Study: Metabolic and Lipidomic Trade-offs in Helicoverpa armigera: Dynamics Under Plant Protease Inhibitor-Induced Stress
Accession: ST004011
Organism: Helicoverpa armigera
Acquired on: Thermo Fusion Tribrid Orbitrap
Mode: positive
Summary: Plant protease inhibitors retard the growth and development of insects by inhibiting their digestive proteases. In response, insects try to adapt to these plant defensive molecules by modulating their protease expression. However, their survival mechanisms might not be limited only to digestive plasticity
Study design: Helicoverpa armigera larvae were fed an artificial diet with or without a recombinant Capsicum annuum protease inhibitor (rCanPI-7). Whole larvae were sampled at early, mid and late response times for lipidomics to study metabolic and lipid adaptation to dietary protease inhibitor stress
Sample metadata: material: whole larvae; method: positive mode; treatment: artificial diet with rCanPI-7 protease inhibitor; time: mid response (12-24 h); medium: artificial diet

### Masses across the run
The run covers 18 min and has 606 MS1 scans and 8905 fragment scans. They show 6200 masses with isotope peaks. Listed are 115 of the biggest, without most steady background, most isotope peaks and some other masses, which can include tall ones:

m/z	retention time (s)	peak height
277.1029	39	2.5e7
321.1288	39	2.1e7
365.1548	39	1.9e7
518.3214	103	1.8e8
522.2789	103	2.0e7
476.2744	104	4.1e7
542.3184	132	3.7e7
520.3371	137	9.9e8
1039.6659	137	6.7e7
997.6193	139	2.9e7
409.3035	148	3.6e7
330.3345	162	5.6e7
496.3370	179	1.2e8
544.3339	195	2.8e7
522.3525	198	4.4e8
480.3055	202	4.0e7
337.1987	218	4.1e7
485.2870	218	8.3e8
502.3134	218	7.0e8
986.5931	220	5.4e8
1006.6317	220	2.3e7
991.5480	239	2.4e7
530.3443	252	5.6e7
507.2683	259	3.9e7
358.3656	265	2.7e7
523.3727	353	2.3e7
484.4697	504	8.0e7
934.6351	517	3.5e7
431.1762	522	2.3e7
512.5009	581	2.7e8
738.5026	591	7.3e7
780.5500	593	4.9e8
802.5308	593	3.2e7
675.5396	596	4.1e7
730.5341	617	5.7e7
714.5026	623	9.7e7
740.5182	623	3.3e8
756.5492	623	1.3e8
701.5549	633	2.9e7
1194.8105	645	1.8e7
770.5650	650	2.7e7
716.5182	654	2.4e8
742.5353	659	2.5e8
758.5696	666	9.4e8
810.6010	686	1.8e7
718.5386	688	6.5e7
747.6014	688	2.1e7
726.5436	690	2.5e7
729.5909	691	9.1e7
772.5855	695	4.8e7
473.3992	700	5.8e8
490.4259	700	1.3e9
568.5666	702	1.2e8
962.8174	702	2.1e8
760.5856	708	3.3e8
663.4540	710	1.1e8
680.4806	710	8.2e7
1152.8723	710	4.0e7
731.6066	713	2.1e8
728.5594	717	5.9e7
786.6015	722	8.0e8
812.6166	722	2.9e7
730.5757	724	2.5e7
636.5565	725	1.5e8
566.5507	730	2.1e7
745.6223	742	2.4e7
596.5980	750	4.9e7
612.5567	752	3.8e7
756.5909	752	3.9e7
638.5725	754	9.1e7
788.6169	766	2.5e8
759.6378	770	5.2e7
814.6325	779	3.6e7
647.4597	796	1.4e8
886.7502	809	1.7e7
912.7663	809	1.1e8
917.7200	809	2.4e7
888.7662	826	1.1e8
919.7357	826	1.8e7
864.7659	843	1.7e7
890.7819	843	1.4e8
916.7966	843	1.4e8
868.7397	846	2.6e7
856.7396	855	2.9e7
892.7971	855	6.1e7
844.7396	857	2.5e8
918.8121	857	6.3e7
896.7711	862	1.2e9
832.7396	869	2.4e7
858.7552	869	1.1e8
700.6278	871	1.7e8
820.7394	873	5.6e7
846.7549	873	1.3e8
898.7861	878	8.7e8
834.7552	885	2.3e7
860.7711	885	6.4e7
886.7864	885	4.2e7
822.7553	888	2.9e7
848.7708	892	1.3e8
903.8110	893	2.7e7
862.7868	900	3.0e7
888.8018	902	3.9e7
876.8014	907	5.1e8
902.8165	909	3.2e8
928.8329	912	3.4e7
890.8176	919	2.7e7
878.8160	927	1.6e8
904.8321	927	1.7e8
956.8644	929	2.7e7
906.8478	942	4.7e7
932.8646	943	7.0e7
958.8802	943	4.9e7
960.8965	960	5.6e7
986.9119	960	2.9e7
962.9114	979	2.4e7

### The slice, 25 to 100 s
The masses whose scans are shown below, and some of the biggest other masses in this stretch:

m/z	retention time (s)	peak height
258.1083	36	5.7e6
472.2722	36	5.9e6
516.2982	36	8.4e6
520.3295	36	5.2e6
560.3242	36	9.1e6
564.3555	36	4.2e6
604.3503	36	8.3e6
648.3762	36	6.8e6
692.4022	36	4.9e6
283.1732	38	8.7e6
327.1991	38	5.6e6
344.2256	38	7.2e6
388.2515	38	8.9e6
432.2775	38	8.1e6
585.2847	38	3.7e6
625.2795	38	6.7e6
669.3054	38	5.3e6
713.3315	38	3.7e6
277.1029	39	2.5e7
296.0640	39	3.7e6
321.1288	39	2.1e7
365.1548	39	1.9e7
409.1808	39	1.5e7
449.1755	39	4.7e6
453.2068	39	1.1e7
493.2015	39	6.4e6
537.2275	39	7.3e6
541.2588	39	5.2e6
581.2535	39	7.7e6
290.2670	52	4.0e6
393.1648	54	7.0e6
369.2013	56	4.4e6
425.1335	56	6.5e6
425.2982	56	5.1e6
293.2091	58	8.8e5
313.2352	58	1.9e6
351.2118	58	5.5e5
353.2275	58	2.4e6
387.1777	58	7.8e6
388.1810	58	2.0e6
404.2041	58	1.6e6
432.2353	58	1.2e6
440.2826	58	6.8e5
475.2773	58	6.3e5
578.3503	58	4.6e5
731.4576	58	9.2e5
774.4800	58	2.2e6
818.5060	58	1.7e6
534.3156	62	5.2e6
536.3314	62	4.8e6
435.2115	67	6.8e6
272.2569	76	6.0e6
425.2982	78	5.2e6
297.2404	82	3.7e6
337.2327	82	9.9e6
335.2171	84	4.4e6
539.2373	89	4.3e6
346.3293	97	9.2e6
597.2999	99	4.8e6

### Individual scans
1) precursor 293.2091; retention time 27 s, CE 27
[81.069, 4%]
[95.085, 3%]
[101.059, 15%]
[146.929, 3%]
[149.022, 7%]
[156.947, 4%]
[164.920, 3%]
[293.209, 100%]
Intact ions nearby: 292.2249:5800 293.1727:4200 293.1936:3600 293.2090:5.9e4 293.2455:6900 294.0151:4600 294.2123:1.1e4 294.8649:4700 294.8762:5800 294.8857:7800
Ion formula probably C18H29O3+. This scan alone may not settle the call.
Annotated peaks:
81.069 C6H9+
95.085 C7H11+
101.059 C5H9O2+
293.209 precursor

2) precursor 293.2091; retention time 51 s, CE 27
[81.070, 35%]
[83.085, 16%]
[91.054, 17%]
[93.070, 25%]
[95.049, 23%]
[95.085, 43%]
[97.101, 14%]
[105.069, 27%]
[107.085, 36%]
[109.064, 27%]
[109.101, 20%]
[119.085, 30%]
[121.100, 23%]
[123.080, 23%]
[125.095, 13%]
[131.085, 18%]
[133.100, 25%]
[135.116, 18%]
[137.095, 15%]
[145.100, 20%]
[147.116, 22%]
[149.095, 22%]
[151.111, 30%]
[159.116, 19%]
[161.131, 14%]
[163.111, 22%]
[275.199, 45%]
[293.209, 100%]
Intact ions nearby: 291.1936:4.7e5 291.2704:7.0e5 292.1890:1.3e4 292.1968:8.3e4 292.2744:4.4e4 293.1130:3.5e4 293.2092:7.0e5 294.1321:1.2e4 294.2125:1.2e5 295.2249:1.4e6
The ion is C18H29O3+. Class: Fatty Acyls.
Annotated peaks:
81.070 C6H9+
83.085 C6H11+
91.054 C7H7+
93.070 C7H9+
95.049 C6H7O+
95.085 C7H11+
97.101 C7H13+
105.069 C8H9+
107.085 C8H11+
109.064 C7H9O+
109.101 C8H13+
119.085 C9H11+
121.100 C9H13+
123.080 C8H11O+
125.095 C8H13O+
131.085 C10H11+
133.100 C10H13+
135.116 C10H15+
137.095 C9H13O+
145.100 C11H13+
147.116 C11H15+
149.095 C10H13O+
151.111 C10H15O+
159.116 C12H15+
161.131 C12H17+
163.111 C11H15O+
275.199 C18H27O2+ (H2O lost)
293.209 precursor

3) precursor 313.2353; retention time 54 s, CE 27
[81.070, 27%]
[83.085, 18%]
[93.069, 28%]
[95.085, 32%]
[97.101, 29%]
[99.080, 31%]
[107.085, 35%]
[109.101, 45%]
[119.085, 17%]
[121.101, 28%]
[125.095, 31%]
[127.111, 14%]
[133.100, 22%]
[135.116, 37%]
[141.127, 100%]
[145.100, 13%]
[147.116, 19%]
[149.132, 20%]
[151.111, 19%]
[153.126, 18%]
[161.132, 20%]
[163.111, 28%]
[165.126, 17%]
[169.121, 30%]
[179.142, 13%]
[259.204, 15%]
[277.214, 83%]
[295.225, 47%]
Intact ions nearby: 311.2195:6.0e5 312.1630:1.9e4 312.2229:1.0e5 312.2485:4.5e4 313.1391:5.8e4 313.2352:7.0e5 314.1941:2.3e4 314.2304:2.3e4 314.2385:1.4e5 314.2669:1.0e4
The ion is C18H33O4+. Another ion of the same compound would help confirm this.
Annotated peaks:
81.070 C6H9+
83.085 C6H11+
93.069 C7H9+
95.085 C7H11+
97.101 C7H13+
99.080 C6H11O+
107.085 C8H11+
109.101 C8H13+
119.085 C9H11+
121.101 C9H13+
125.095 C8H13O+
127.111 C8H15O+
133.100 C10H13+
135.116 C10H15+
141.127 C9H17O+
145.100 C11H13+
147.116 C11H15+
149.132 C11H17+
151.111 C10H15O+
153.126 C10H17O+
161.132 C12H17+
163.111 C11H15O+
165.126 C11H17O+
169.121 C10H17O2+
179.142 C12H19O+
259.204 C18H27O+ (3 H2O lost)
277.214 C18H29O2+ (2 H2O lost)
295.225 C18H31O3+ (H2O lost)

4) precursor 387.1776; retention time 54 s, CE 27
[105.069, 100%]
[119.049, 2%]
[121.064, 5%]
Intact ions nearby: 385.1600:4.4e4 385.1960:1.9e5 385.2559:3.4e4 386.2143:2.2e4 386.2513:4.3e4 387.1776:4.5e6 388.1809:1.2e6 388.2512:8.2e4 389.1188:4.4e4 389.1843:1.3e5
[M+H]+ of C22H26O6; best candidate, uncertain: Cc1ccc(C2OC3COC(c4ccc(C)cc4)OC3C(C(O)CO)O2)cc1.
Annotated peaks:
105.069 C8H9+
121.064 C8H9O+
Chance of each structure for C22H26O6 [M+H]+:
Cc1ccc(C2OC3COC(c4ccc(C)cc4)OC3C(C(O)CO)O2)cc1 (0.66)
Cc1ccccc1C1OC2COC(c3ccccc3C)OC2C(C(O)CO)O1 (0.03)
none of these (0.31)

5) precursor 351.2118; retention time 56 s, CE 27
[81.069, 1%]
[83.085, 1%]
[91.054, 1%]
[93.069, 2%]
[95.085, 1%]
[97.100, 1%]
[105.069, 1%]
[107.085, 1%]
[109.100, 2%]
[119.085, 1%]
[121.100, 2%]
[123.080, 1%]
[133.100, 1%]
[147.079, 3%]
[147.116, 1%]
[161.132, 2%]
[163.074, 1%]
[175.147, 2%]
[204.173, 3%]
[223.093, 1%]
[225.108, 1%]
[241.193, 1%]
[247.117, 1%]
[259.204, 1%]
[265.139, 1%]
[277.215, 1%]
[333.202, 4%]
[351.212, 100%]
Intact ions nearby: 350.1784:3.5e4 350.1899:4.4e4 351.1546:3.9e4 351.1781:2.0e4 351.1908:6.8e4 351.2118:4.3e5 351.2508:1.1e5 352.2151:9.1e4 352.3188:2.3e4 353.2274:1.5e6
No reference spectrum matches. No formula scored well. Low-mass fragments fit 161.132 C12H17+, 121.100 C9H13+, 97.100 C7H13+, 95.085 C7H11+, 93.069 C7H9+, 91.054 C7H7+, 83.085 C6H11+. Possible markers: 91.054 (benzyl or tropylium).

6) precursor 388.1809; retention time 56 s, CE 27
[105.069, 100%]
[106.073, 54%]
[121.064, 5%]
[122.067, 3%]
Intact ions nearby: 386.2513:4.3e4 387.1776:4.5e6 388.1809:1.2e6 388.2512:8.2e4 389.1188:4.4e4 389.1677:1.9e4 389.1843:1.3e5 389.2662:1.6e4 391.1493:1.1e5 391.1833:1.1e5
C22H27O6+; most likely C22H26O6 as [M+H]+. No structure assigned. What was isolated is the M+1 isotope of that ion.

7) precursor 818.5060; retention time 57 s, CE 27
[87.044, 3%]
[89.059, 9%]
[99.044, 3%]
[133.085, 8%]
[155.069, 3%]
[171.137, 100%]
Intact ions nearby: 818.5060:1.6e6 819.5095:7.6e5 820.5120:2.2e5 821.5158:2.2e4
C38H76NO17+; most likely C38H72O17 as [M+NH4]+. No structure assigned.
Annotated peaks:
89.059 C4H9O2+
133.085 C6H13O3+
171.137 C10H19O2+
Chance of each structure for C38H72O17 [M+NH4]+:
CCCCCCCC(=O)OCCOCCOCCOCCOCCOCCOCCOCCOCCOCCOCCOCCOC(=O)CCCCC(=O)O (0.50)
CCCCC(CC)C(=O)OCCOCCOCCOCCOCCOCCOCCOCCOCCOCCOCCOCCOC(=O)CCCCC(=O)O (0.04)
none of these (0.46)

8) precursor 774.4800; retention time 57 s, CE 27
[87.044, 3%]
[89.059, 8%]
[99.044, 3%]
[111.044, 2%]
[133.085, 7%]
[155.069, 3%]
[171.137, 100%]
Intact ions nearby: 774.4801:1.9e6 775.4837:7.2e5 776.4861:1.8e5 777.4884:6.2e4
[M+NH4]+ of C36H68O16; best candidate, uncertain: CCCCCCCC(=O)OCCOCCOCCOCCOCCOCCOCCOCCOCCOCCOCCOC(=O)CCCCC(=O)O.
Annotated peaks:
89.059 C4H9O2+
133.085 C6H13O3+
171.137 C10H19O2+
Chance of each structure for C36H68O16 [M+NH4]+:
CCCCCCCC(=O)OCCOCCOCCOCCOCCOCCOCCOCCOCCOCCOCCOC(=O)CCCCC(=O)O (0.68)
none of these (0.32)

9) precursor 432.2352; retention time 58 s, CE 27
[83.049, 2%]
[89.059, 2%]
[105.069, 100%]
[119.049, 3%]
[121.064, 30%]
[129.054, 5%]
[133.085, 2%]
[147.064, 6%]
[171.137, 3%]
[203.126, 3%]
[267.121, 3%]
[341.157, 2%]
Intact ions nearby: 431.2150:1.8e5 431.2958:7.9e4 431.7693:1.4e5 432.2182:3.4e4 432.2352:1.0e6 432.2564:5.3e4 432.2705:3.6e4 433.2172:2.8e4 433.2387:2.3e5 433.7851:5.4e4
C24H34NO6+; most likely C24H30O6 as [M+NH4]+. No structure assigned. This scan alone may not settle the call.
Annotated peaks:
105.069 C8H9+
121.064 C8H9O+
129.054 C6H9O3+
147.064 C6H11O4+

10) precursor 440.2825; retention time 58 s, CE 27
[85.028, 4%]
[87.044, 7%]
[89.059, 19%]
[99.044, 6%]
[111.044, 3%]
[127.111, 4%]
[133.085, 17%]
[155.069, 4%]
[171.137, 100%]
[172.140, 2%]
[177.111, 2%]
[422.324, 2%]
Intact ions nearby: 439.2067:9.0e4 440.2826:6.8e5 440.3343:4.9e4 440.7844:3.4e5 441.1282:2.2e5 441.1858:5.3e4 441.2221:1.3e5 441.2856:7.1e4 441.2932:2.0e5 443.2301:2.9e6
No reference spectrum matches. Formula candidates: C20H42NO9+, score 0.08. Low-mass fragments fit 89.059 C4H9O2+, 87.044 C4H7O2+. Possible markers: 89.059 (polyethylene glycol unit).

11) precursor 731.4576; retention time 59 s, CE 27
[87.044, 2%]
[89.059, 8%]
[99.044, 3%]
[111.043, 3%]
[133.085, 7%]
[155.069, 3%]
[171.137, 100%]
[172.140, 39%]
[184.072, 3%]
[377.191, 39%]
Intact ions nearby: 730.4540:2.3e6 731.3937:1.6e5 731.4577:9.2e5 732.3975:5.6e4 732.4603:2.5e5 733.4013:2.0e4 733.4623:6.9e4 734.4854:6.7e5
C34H68NO15+; most likely C34H64O15 as [M+NH4]+. No structure assigned. What was isolated is the M+1 isotope of that ion.

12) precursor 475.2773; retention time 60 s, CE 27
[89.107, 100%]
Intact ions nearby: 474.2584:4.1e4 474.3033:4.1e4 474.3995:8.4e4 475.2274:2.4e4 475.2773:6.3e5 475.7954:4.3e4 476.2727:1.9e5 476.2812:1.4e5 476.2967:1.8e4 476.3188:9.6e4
Ion formula probably C24H40N2NaO6+. Another ion of the same compound would help confirm this.
Annotated peaks:
89.107 C4H13N2+

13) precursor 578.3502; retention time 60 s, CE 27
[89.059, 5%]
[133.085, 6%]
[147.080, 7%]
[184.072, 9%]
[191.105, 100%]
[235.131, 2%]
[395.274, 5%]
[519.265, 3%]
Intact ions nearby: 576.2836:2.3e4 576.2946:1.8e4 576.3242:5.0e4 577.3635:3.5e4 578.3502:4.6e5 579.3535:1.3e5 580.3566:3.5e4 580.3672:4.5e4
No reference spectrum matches. Formula candidates: C28H52NO11+, score 0.37; C28H53NO9P+, score 0.09.

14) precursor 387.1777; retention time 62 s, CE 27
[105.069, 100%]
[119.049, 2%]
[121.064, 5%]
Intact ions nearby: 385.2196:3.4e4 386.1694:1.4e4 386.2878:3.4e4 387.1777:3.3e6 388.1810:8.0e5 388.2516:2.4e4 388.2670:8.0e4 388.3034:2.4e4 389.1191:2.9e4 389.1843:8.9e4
[M+H]+ of C22H26O6; best candidate, uncertain: Cc1ccc(C2OC3COC(c4ccc(C)cc4)OC3C(C(O)CO)O2)cc1.
Annotated peaks:
105.069 C8H9+
121.064 C8H9O+
Chance of each structure for C22H26O6 [M+H]+:
Cc1ccc(C2OC3COC(c4ccc(C)cc4)OC3C(C(O)CO)O2)cc1 (0.66)
Cc1ccccc1C1OC2COC(c3ccccc3C)OC2C(C(O)CO)O1 (0.03)
none of these (0.31)

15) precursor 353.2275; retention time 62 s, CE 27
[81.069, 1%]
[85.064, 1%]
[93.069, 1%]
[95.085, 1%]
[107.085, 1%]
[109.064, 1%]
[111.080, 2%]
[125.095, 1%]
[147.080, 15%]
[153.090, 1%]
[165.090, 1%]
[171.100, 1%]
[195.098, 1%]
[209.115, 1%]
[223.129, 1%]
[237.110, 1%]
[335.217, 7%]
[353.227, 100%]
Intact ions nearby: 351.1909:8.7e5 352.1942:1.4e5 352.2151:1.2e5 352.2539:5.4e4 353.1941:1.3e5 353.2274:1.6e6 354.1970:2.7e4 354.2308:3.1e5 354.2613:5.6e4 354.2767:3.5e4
Ion formula probably C18H34NaO5+. Another ion of the same compound would help confirm this.
Annotated peaks:
81.069 C6H9+
85.064 C5H9O+
95.085 C7H11+
109.064 C7H9O+
111.080 C7H11O+
125.095 C8H13O+
147.080 C10H11O+
153.090 C9H13O2+
171.100 C9H15O3+
209.115 C10H18NaO3+
223.129 C11H20NaO3+
237.110 C11H18NaO4+
335.217 C18H32NaO4+ (H2O lost)
353.227 precursor

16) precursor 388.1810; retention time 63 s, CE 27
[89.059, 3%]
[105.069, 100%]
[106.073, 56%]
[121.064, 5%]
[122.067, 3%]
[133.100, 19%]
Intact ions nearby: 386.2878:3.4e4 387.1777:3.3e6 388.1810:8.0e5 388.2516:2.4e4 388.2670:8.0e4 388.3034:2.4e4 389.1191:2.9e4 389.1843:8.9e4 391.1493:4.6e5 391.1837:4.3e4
[M+H]+ of C22H26O6; best candidate, uncertain: Cc1ccc(C2OC3COC(c4ccc(C)cc4)OC3C(C(O)CO)O2)cc1. What was isolated is the M+1 isotope of that ion.

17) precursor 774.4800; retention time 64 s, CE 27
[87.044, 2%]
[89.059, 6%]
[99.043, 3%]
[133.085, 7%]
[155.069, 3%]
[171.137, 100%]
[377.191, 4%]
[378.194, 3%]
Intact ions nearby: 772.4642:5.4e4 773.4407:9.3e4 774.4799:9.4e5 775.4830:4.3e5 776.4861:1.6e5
[M+NH4]+ of C36H68O16; best candidate, uncertain: CCCCCCCC(=O)OCCOCCOCCOCCOCCOCCOCCOCCOCCOCCOCCOC(=O)CCCCC(=O)O.
Annotated peaks:
89.059 C4H9O2+
133.085 C6H13O3+
171.137 C10H19O2+
Chance of each structure for C36H68O16 [M+NH4]+:
CCCCCCCC(=O)OCCOCCOCCOCCOCCOCCOCCOCCOCCOCCOCCOC(=O)CCCCC(=O)O (0.67)
none of these (0.33)

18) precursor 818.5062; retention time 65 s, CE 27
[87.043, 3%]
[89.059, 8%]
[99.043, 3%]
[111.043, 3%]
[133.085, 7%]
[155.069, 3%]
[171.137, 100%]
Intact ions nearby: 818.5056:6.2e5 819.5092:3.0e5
C38H76NO17+; most likely C38H72O17 as [M+NH4]+. No structure assigned.
Annotated peaks:
89.059 C4H9O2+
133.085 C6H13O3+
171.137 C10H19O2+
Chance of each structure for C38H72O17 [M+NH4]+:
CCCCCCCC(=O)OCCOCCOCCOCCOCCOCCOCCOCCOCCOCCOCCOCCOC(=O)CCCCC(=O)O (0.50)
CCCCC(CC)C(=O)OCCOCCOCCOCCOCCOCCOCCOCCOCCOCCOCCOCCOC(=O)CCCCC(=O)O (0.04)
none of these (0.46)

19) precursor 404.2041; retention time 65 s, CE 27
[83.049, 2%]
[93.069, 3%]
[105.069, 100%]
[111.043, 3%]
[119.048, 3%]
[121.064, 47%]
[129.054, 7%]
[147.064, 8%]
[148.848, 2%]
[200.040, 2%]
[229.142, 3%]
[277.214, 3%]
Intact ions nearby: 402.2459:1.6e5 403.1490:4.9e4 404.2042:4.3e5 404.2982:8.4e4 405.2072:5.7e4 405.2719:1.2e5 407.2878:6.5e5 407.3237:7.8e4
Appears at about the same time as scan 4, and together they fit one molecule, C22H26O6, as [M+H]+ there and [M+NH4]+ here. That would make the ion C22H30NO6+.
Annotated peaks:
105.069 C8H9+
121.064 C8H9O+
129.054 C6H9O3+
147.064 C6H11O4+
Chance of each structure for C22H26O6 [M+NH4]+:
Cc1ccc(C2OC3COC(c4ccc(C)cc4)OC3C(C(O)CO)O2)cc1 (0.33)
Cc1ccccc1C1OC2COC(c3ccccc3C)OC2C(C(O)CO)O1 (0.08)
Cc1ccc(C2OCC(C(O)C(O)C3COC(c4ccc(C)cc4)O3)O2)cc1 (0.08)
Cc1ccc(C2OCC(C3OC(c4ccc(C)cc4)OC3C(O)CO)O2)cc1 (0.05)
none of these (0.46)

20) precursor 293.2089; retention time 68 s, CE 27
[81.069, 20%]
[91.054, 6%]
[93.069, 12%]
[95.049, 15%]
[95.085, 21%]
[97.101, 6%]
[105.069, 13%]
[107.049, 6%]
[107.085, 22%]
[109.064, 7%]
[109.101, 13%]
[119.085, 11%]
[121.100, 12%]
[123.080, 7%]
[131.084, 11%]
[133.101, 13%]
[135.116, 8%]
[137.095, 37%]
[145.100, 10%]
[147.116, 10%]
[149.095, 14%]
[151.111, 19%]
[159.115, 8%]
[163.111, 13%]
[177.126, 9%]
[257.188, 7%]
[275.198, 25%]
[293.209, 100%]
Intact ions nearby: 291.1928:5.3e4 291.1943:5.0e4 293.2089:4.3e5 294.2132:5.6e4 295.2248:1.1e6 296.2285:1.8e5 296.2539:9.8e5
The ion is C18H29O3+. Class: Fatty Acyls.
Annotated peaks:
81.069 C6H9+
91.054 C7H7+
93.069 C7H9+
95.049 C6H7O+
95.085 C7H11+
97.101 C7H13+
105.069 C8H9+
107.049 C7H7O+
107.085 C8H11+
109.064 C7H9O+
109.101 C8H13+
119.085 C9H11+
121.100 C9H13+
123.080 C8H11O+
131.084 C10H11+
133.101 C10H13+
135.116 C10H15+
137.095 C9H13O+
145.100 C11H13+
147.116 C11H15+
149.095 C10H13O+
151.111 C10H15O+
159.115 C12H15+
163.111 C11H15O+
177.126 C12H17O+
257.188 C18H25O+ (2 H2O lost)
275.198 C18H27O2+ (H2O lost)
293.209 precursor

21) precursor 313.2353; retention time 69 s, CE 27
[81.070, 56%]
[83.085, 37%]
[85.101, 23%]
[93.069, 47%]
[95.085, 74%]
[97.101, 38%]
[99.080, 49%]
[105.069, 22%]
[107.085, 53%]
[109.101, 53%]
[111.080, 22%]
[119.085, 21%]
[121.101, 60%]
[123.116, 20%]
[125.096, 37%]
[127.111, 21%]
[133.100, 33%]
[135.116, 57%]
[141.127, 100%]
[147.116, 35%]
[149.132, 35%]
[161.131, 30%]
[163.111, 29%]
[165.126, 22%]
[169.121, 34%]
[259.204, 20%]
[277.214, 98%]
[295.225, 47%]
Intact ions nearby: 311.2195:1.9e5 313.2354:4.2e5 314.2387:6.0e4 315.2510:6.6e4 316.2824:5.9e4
The ion is C18H33O4+. Another ion of the same compound would help confirm this.
Annotated peaks:
81.070 C6H9+
83.085 C6H11+
85.101 C6H13+
93.069 C7H9+
95.085 C7H11+
97.101 C7H13+
99.080 C6H11O+
105.069 C8H9+
107.085 C8H11+
109.101 C8H13+
111.080 C7H11O+
119.085 C9H11+
121.101 C9H13+
123.116 C9H15+
125.096 C8H13O+
127.111 C8H15O+
133.100 C10H13+
135.116 C10H15+
141.127 C9H17O+
147.116 C11H15+
149.132 C11H17+
161.131 C12H17+
163.111 C11H15O+
165.126 C11H17O+
169.121 C10H17O2+
259.204 C18H27O+ (3 H2O lost)
277.214 C18H29O2+ (2 H2O lost)
295.225 C18H31O3+ (H2O lost)

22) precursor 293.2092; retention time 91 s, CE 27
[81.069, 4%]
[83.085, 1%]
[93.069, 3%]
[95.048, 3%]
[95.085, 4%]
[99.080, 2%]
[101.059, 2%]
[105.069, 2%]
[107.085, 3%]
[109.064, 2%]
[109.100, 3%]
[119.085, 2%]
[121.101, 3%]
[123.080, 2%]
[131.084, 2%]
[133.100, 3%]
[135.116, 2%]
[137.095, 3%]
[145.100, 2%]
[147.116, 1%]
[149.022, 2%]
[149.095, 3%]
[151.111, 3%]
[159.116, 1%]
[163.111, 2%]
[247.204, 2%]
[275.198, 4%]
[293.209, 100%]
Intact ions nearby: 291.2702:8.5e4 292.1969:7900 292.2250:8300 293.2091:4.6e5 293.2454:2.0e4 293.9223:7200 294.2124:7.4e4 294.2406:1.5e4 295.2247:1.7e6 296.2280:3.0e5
The ion is C18H29O3+. Class: Fatty Acyls.
Annotated peaks:
81.069 C6H9+
83.085 C6H11+
93.069 C7H9+
95.048 C6H7O+
95.085 C7H11+
99.080 C6H11O+
101.059 C5H9O2+
105.069 C8H9+
107.085 C8H11+
109.064 C7H9O+
109.100 C8H13+
119.085 C9H11+
121.101 C9H13+
123.080 C8H11O+
131.084 C10H11+
133.100 C10H13+
135.116 C10H15+
137.095 C9H13O+
145.100 C11H13+
147.116 C11H15+
149.095 C10H13O+
151.111 C10H15O+
159.116 C12H15+
163.111 C11H15O+
247.204 C17H27O+ (CH2O2 lost)
275.198 C18H27O2+ (H2O lost)
293.209 precursor

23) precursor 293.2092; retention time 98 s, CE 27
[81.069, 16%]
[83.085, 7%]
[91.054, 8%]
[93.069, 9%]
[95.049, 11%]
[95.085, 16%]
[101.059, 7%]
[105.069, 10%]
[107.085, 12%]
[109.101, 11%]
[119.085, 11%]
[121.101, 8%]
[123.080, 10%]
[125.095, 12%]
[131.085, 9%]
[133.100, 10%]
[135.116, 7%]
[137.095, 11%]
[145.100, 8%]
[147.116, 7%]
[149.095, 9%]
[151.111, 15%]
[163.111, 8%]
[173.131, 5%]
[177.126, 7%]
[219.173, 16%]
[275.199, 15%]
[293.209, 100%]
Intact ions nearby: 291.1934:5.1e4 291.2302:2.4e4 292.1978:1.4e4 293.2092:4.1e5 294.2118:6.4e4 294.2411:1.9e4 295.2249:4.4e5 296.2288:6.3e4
The ion is C18H29O3+. Class: Fatty Acyls.
Annotated peaks:
81.069 C6H9+
83.085 C6H11+
91.054 C7H7+
93.069 C7H9+
95.049 C6H7O+
95.085 C7H11+
101.059 C5H9O2+
105.069 C8H9+
107.085 C8H11+
109.101 C8H13+
119.085 C9H11+
121.101 C9H13+
123.080 C8H11O+
125.095 C8H13O+
131.085 C10H11+
133.100 C10H13+
135.116 C10H15+
137.095 C9H13O+
145.100 C11H13+
147.116 C11H15+
149.095 C10H13O+
151.111 C10H15O+
163.111 C11H15O+
173.131 C13H17+
177.126 C12H17O+
219.173 C15H23O+ (C3H6O2 lost)
275.199 C18H27O2+ (H2O lost)
293.209 precursor

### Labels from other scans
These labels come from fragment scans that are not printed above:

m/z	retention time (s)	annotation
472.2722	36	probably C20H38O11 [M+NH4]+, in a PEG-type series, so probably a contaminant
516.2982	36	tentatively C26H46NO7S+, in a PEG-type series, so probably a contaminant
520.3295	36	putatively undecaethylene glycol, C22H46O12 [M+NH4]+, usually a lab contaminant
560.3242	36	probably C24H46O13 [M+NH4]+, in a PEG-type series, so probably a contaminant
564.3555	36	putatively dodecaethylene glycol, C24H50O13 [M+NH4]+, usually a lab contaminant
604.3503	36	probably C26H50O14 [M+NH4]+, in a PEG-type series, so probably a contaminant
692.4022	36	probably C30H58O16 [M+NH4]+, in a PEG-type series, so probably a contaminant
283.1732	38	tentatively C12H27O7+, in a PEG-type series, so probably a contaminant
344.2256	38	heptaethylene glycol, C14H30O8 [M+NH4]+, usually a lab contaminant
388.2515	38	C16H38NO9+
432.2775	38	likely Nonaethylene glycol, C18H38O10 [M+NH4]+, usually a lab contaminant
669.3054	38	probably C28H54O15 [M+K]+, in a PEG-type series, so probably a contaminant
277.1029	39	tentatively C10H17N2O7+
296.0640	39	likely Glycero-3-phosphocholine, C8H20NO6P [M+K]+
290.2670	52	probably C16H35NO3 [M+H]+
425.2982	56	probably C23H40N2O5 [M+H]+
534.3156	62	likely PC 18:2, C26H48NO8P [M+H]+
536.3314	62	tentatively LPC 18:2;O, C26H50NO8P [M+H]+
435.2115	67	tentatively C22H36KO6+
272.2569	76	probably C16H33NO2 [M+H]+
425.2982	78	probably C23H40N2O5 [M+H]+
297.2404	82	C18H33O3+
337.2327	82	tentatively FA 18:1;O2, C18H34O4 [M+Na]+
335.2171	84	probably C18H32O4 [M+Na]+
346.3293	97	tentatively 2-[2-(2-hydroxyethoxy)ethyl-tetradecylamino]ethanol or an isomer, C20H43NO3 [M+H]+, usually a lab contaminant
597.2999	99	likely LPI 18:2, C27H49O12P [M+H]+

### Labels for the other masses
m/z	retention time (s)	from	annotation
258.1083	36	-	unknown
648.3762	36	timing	probably [M+NH4]+ of the molecule that gives 669.3054 (C28H54O15), in a PEG-type series, so probably a contaminant
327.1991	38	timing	probably [M+H]+ of the molecule that gives 344.2256 (heptaethylene glycol), usually a lab contaminant
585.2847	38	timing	probably [M+K]+ of the molecule that gives 564.3555 (putatively dodecaethylene glycol), usually a lab contaminant
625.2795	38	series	likely a PEG-type polymer or detergent, in a series 44.026 Da apart in neutral mass
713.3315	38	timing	probably [M+K]+ of the molecule that gives 692.4022 (C30H58O16), in a PEG-type series, so probably a contaminant
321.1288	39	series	likely a PEG-type polymer or detergent, in a series 44.026 Da apart in neutral mass
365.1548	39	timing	probably [M+K]+ of the molecule that gives 344.2256 (heptaethylene glycol), usually a lab contaminant
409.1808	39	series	likely a PEG-type polymer or detergent, in a series 44.026 Da apart in neutral mass
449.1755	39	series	likely a PEG-type polymer or detergent, in a series 44.026 Da apart in neutral mass
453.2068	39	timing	probably [M+K]+ of the molecule that gives 432.2775 (likely Nonaethylene glycol), usually a lab contaminant
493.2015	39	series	likely a PEG-type polymer or detergent, in a series 44.026 Da apart in neutral mass
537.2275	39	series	likely a PEG-type polymer or detergent, in a series 44.026 Da apart in neutral mass
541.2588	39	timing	probably [M+K]+ of the molecule that gives 520.3295 (putatively undecaethylene glycol), usually a lab contaminant
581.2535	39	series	likely a PEG-type polymer or detergent, in a series 44.026 Da apart in neutral mass
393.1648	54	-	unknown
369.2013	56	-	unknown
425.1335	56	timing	probably [M+K]+ of the molecule that gives 387.1777 (C22H26O6)
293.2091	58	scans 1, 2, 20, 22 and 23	tentatively C18H29O3+
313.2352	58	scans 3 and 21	probably C18H33O4+
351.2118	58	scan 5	unknown
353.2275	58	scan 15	tentatively C18H34NaO5+
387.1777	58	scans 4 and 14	tentatively Cc1ccc(C2OC3COC(c4ccc(C)cc4)OC3C(C(O)CO)O2)cc1, C22H26O6 [M+H]+
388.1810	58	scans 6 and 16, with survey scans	probably an isotope peak of 387.1777
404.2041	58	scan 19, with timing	probably [M+NH4]+ of the molecule that gives 387.1777 (C22H26O6)
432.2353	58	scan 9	probably C24H30O6 [M+NH4]+
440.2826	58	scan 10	unknown
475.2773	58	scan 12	tentatively C24H40N2NaO6+
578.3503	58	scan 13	unknown
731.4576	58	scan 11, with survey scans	probably an isotope peak of 730.4541
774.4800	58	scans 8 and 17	tentatively CCCCCCCC(=O)OCCOCCOCCOCCOCCOCCOCCOCCOCCOCCOCCOC(=O)CCCCC(=O)O, C36H68O16 [M+NH4]+, usually a lab contaminant
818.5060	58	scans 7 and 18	probably C38H72O17 [M+NH4]+, in a PEG-type series, so probably a contaminant
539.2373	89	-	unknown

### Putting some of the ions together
- At 36 s, 2 masses probably come from one molecule, putatively undecaethylene glycol (C22H46O12), usually a lab contaminant: 520.3295 [M+NH4]+ and 541.2588 [M+K]+.
- At 36 s, 2 masses probably come from one molecule, putatively dodecaethylene glycol (C24H50O13), usually a lab contaminant: 564.3555 [M+NH4]+ and 585.2847 [M+K]+.
- At 36 s, 2 masses probably come from one molecule, C30H58O16, in a PEG-type series, so probably a contaminant: 692.4022 [M+NH4]+ and 713.3315 [M+K]+.
- At 38 s, 2 masses probably come from one molecule, likely Nonaethylene glycol (C18H38O10), usually a lab contaminant: 432.2775 [M+NH4]+ and 453.2068 [M+K]+.
- At 38 s, 3 masses probably come from one molecule, heptaethylene glycol (C14H30O8), usually a lab contaminant: 344.2256 [M+NH4]+, 327.1991 [M+H]+ and 365.1548 [M+K]+.
- At 38 s, 2 masses probably come from one molecule, C28H54O15, in a PEG-type series, so probably a contaminant: 669.3054 [M+K]+ and 648.3762 [M+NH4]+.
- At 58 s, 3 masses probably come from one molecule, tentatively Cc1ccc(C2OC3COC(c4ccc(C)cc4)OC3C(C(O)CO)O2)cc1 (C22H26O6): 387.1777 [M+H]+, 404.2041 [M+NH4]+ and 425.1335 [M+K]+.